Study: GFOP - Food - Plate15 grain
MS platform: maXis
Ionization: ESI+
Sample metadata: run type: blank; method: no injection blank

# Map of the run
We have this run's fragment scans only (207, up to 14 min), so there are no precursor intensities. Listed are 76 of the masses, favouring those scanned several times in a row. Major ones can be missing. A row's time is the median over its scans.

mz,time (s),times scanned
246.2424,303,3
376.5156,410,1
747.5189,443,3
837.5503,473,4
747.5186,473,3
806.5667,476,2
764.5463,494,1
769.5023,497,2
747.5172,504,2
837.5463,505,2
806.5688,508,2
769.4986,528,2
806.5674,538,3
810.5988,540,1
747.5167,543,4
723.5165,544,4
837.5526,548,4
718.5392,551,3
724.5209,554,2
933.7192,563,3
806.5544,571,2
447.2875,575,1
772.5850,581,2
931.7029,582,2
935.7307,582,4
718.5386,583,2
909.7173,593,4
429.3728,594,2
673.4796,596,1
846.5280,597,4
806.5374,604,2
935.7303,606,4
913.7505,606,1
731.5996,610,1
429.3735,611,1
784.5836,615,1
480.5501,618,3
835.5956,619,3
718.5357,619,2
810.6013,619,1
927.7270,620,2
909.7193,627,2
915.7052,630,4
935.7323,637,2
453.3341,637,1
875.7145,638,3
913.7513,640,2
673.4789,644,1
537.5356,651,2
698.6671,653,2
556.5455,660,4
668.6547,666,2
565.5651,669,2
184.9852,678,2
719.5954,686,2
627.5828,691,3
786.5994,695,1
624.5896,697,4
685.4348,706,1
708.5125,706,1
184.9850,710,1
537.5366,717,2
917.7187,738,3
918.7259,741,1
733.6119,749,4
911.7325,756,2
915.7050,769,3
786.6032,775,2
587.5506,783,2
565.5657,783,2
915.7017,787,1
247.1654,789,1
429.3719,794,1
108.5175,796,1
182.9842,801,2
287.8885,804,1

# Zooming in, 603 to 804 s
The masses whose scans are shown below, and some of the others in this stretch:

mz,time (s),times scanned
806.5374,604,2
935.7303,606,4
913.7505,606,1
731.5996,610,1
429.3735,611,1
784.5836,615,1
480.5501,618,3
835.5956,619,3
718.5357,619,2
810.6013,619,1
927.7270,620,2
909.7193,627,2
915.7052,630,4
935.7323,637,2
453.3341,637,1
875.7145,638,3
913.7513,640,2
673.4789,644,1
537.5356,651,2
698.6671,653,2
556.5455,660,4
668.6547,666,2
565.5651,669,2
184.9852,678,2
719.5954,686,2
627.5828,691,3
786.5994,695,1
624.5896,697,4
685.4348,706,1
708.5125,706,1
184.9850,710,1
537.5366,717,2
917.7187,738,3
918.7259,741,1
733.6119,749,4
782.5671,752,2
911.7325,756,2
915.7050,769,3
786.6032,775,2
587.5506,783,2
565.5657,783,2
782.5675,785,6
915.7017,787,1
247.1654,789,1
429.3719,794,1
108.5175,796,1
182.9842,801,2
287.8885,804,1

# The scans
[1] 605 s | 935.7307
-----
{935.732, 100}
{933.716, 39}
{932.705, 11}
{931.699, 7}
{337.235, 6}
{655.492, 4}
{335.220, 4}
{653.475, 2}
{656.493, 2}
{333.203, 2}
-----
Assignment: Ion formula C57H100NaO8+; adduct and structure open. This ion alone may not settle the call.

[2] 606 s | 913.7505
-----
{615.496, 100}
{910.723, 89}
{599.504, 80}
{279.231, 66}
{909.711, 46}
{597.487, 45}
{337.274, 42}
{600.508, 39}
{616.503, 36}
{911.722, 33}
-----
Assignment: Ion C57H101O8+, likely [M+H]+ of C57H100O8; structure open. Estimated probability 0.91.
Peaks:
- 279.231 = C18H31O2+
- 337.274 = C21H37O3+
- 597.487 = C39H65O4+
- 599.504 = C39H67O4+
- 615.496 = C39H67O5+
- 616.503 = C39H68O5+•

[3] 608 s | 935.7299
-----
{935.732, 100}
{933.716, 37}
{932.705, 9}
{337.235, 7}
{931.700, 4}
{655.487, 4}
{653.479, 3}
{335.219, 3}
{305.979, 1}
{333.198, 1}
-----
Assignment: Appears at about the same time as scan 2, and the two masses fit one molecule, C57H100O8, as [M+H]+ there and [M+Na]+ here. That would make the ion C57H100NaO8+.

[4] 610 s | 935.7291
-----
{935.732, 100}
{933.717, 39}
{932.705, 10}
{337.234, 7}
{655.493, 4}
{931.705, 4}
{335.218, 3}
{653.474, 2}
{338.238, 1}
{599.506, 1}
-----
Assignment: Elutes with scan 2, and together they fit one molecule, C57H100O8, as [M+H]+ there and [M+Na]+ here. The ion is then C57H100NaO8+.

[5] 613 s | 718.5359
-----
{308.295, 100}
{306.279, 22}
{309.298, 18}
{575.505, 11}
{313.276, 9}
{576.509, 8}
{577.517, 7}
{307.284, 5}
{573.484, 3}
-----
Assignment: [M+H]+ of PE 34:1, C39H76NO8P. Estimated probability 0.93.
Peaks:
- 306.279 = C20H36NO+
- 308.295 = C20H38NO+
- 575.505 = C37H67O4+
- 576.509 = C33H71NO4P+
- 577.517 = C37H69O4+

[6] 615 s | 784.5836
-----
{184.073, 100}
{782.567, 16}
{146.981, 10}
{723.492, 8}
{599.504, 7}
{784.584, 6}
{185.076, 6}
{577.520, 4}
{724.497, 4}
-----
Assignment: Ion C44H83NO8P+, likely [M+H]+ of C44H82NO8P; structure open. Estimated probability 0.98. Likely class: Glycerophospholipids.
Peaks:
- 599.504 = C39H67O4+
- 784.584 = precursor

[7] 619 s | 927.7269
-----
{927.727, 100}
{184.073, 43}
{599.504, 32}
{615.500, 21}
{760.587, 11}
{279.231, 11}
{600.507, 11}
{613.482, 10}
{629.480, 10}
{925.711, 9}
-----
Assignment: No confident formula. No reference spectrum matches.

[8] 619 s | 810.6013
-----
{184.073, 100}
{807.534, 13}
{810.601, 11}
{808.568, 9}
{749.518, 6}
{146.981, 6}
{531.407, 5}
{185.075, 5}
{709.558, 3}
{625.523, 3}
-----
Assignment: Ion C46H85NO8P+, likely [M+H]+ of C46H84NO8P; structure open. Estimated probability 0.90. Likely class: Glycerophospholipids.
Peaks:
- 531.407 = C33H55O5+
- 810.601 = precursor

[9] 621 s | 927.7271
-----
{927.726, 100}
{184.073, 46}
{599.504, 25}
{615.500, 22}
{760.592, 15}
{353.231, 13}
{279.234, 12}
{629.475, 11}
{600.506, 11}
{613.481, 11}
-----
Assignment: No confident formula. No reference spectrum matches.

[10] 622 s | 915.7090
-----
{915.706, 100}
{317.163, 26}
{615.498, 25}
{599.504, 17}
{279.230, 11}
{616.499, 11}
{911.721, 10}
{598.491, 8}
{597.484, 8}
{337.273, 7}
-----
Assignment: No confident formula. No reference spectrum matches.

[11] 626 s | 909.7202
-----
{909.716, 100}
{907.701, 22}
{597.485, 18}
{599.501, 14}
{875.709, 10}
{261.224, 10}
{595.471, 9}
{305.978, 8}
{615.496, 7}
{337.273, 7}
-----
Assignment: No confident formula. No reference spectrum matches.

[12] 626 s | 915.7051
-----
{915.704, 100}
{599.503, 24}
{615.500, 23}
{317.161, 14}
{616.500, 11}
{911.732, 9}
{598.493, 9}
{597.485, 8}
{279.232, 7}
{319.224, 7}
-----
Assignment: No confident formula. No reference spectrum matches.

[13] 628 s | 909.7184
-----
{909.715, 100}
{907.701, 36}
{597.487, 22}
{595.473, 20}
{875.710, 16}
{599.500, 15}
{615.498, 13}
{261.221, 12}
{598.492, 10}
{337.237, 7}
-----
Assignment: No confident formula. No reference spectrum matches.

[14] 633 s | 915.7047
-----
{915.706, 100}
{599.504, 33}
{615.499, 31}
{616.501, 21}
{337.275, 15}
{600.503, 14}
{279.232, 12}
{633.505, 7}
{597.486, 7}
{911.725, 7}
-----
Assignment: No confident formula. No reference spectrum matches.

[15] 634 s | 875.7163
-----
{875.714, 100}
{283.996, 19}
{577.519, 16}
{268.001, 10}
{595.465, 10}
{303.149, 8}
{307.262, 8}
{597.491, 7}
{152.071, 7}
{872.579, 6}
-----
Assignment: Ion formula probably C57H95O6+. This scan alone may not settle the call.

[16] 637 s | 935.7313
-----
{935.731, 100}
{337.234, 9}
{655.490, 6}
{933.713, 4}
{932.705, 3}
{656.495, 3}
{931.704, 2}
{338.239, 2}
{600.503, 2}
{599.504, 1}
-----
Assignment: Ion formula probably C57H100NaO8+.
Peaks:
- 337.234 = C18H34NaO4+
- 935.731 = precursor

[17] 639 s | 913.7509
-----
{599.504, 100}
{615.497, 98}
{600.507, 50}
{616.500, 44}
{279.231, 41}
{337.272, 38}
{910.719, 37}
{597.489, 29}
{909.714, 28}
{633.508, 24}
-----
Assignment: Ion C57H101O8+, likely [M+H]+ of C57H100O8; structure open. Estimated probability 0.93.
Peaks:
- 279.231 = C18H31O2+
- 597.489 = C39H65O4+
- 599.504 = C39H67O4+
- 615.497 = C39H67O5+
- 633.508 = C39H69O6+

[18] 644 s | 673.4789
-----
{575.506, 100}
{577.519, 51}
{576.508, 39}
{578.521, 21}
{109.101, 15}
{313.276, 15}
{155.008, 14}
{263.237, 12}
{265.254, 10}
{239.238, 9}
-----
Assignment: Ion C37H70O8P+, likely [M+H]+ of C37H69O8P; structure open. Estimated probability 0.98. Likely class: Glycerophospholipids.
Peaks:
- 109.101 = C8H13+
- 239.238 = C16H31O+
- 263.237 = C18H31O+
- 265.254 = C18H33O+
- 575.506 = C37H67O4+ (H3PO4 lost)
- 577.519 = C37H69O4+ (HO4P lost)

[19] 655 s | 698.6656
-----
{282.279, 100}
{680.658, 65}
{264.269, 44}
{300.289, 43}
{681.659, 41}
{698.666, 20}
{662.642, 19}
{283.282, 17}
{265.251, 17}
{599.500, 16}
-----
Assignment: Ion C43H88NO5+, likely [M+H]+ of C43H87NO5; structure open. Estimated probability 0.95.
Peaks:
- 264.269 = C18H34N+
- 265.251 = C18H33O+
- 282.279 = C18H36NO+
- 300.289 = C18H38NO2+
- 662.642 = C43H84NO3+ (2 H2O lost)
- 680.658 = C43H86NO4+ (H2O lost)
- 698.666 = precursor

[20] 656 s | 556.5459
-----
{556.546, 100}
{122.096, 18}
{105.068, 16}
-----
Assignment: Ion formula C38H70NO+; adduct and structure open. Estimated probability 1.00. Likely class: Fatty Acyls.
Peaks:
- 122.096 = C8H12N+
- 556.546 = precursor

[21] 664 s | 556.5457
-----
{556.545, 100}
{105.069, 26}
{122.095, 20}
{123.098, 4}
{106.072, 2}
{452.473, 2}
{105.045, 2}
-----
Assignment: Ion C38H70NO+, likely [M+H]+ of C38H69NO; structure open. Estimated probability 0.99. Likely class: Fatty Acyls.
Peaks:
- 105.069 = C8H9+
- 122.095 = C8H12N+
- 556.545 = precursor
Candidates for C38H69NO [M+H]+, with the chance of each:
- N-(2-phenylethyl)triacontanamide, CCCCCCCCCCCCCCCCCCCCCCCCCCCCCC(=O)NCCc1ccccc1 0.48
- none of these 0.52

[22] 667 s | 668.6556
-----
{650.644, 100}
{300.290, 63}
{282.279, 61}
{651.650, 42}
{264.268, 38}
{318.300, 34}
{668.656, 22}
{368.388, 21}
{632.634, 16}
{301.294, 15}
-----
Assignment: Probably Cer 42:0;O3, C42H85NO4, as [M+H]+. Estimated probability 0.77.
Peaks:
- 264.268 = C18H34N+
- 282.279 = C18H36NO+
- 300.290 = C18H38NO2+
- 318.300 = C18H40NO3+
- 368.388 = C24H50NO+
- 632.634 = C42H82NO2+ (2 H2O lost)
- 650.644 = C42H84NO3+ (H2O lost)
- 668.656 = precursor

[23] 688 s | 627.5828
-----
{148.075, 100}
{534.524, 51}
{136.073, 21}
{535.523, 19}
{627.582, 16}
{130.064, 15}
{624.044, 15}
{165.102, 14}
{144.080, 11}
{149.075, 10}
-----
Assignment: Tentative formulas, best first: C41H75N2O2+ 0.71. The first would be C41H74N2O2 as [M+H]+. If C41H75N2O2+: peaks explained: 535.523 C39H67+, 534.524 C35H68NO2+, 165.102 C9H13N2O+, 148.075 C9H10NO+, 144.080 C10H10N+, 130.064 C9H8N+. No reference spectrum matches.

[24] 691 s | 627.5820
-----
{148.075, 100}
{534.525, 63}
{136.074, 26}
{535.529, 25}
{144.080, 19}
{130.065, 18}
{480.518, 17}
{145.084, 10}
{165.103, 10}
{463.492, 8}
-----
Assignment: Low-mass fragments fit 144.080 C10H10N+, 130.065 C9H8N+. Commonly read as 130.065 (indole methylene), though other structures fit. No confident formula. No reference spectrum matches.

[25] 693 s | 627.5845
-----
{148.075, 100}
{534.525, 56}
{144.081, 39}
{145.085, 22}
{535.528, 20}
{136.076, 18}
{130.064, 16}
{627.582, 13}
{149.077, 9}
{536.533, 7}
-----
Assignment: Low-mass fragments fit 144.081 C10H10N+, 136.076 C8H10NO+. Commonly read as 136.076 (tyrosine immonium), though other structures fit. Tentative formulas, best first: C41H75N2O2+ 0.25. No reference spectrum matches.

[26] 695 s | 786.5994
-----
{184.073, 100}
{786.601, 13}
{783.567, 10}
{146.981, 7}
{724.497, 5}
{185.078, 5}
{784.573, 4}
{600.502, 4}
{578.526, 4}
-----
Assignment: Ion formula C44H85NO8P+; adduct and structure open. Estimated probability 0.99. Likely class: Glycerophospholipids.

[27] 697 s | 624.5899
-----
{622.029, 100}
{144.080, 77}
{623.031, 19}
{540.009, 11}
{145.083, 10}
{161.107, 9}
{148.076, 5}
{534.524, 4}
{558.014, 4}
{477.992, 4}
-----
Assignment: Low-mass fragments fit 161.107 C10H13N2+, 144.080 C10H10N+. No confident formula. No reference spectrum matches.

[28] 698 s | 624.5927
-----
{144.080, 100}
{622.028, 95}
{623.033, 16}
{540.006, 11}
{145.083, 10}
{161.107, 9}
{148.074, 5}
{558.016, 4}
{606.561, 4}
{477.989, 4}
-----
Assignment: Low-mass fragments fit 161.107 C10H13N2+, 144.080 C10H10N+. No confident formula. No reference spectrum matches.

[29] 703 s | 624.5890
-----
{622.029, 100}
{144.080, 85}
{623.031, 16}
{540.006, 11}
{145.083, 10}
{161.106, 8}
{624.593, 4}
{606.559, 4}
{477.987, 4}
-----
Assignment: Low-mass fragments fit 161.106 C10H13N2+, 144.080 C10H10N+. No confident formula. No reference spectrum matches.

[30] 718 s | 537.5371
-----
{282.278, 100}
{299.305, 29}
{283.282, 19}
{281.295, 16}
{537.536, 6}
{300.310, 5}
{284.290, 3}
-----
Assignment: [M+H]+ of C34H68N2O2; a weak lead is N-[2-(hexadecanoylamino)ethyl]hexadecanamide, CCCCCCCCCCCCCCCC(=O)NCCNC(=O)CCCCCCCCCCCCCCC or something close to it. Estimated probability 0.53. Likely class: Fatty Acyls.
Peaks:
- 281.295 = C18H37N2+
- 282.278 = C18H36NO+
- 299.305 = C18H39N2O+
- 537.536 = precursor

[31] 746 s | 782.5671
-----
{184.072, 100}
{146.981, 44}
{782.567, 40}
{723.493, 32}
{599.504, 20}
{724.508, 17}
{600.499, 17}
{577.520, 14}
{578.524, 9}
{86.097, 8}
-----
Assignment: Ion formula C42H82NNaO8P+; adduct and structure open.

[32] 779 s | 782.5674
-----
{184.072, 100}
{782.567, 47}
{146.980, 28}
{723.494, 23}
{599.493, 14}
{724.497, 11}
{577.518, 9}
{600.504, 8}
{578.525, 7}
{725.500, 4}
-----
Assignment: Ion formula C42H82NNaO8P+; adduct and structure open.

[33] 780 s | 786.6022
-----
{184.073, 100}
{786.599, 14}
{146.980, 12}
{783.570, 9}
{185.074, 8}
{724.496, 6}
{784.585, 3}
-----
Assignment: Ion formula C44H85NO8P+; adduct and structure open. Estimated probability 0.98. Likely class: Glycerophospholipids.

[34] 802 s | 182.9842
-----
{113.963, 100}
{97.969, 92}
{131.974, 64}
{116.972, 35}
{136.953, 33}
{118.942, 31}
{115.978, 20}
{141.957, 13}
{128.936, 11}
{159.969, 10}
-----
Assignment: Reads as inorganic or metal-containing ion. Estimated probability 0.80.

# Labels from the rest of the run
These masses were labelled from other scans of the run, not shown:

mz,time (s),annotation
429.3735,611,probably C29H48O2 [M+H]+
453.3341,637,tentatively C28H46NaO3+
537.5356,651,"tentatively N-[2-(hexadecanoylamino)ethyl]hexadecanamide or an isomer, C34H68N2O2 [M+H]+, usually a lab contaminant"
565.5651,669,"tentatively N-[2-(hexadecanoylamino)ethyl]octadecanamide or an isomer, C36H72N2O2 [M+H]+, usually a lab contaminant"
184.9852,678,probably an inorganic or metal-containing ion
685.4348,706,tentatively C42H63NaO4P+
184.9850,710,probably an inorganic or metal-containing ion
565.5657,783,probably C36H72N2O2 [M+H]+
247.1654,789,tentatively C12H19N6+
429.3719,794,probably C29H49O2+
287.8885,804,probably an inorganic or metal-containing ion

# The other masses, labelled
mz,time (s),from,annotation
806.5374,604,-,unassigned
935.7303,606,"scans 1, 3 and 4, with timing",probably [M+Na]+ of the molecule that gives 913.7505 (C57H100O8)
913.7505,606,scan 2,probably C57H100O8 [M+H]+
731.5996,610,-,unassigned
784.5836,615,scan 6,probably C44H82NO8P [M+H]+
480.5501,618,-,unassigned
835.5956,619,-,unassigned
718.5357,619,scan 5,"PE 34:1, C39H76NO8P [M+H]+"
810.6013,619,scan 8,probably C46H84NO8P [M+H]+
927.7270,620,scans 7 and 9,unassigned
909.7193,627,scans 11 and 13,unassigned
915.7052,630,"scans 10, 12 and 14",unassigned
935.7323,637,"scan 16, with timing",probably [M+Na]+ of the molecule that gives 913.7513 (C57H100O8)
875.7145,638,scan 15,tentatively C57H95O6+
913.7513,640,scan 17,probably C57H100O8 [M+H]+
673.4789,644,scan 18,probably C37H69O8P [M+H]+
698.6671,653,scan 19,probably C43H87NO5 [M+H]+
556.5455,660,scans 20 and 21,probably C38H69NO [M+H]+
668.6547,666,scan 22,"likely Cer 42:0;O3, C42H85NO4 [M+H]+"
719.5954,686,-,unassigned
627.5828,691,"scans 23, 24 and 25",unassigned
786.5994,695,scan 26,C44H85NO8P+
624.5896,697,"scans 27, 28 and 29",unassigned
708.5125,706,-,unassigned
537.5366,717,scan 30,"tentatively N-[2-(hexadecanoylamino)ethyl]hexadecanamide or an isomer, C34H68N2O2 [M+H]+, usually a lab contaminant"
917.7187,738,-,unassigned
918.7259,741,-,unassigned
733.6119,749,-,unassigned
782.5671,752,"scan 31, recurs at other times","probably C42H82NNaO8P+ (perhaps background, or a peak's tail)"
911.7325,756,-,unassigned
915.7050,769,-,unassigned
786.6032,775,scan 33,C44H85NO8P+
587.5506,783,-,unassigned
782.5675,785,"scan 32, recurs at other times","probably C42H82NNaO8P+ (perhaps background, or a peak's tail)"
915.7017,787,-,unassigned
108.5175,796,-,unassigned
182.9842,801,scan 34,probably an inorganic or metal-containing ion

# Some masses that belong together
- At 606 s, 2 masses probably come from one molecule, C57H100O8: 913.7505 [M+H]+ and 935.7303 [M+Na]+.
- At 640 s, 2 masses probably come from one molecule, C57H100O8: 913.7513 [M+H]+ and 935.7323 [M+Na]+.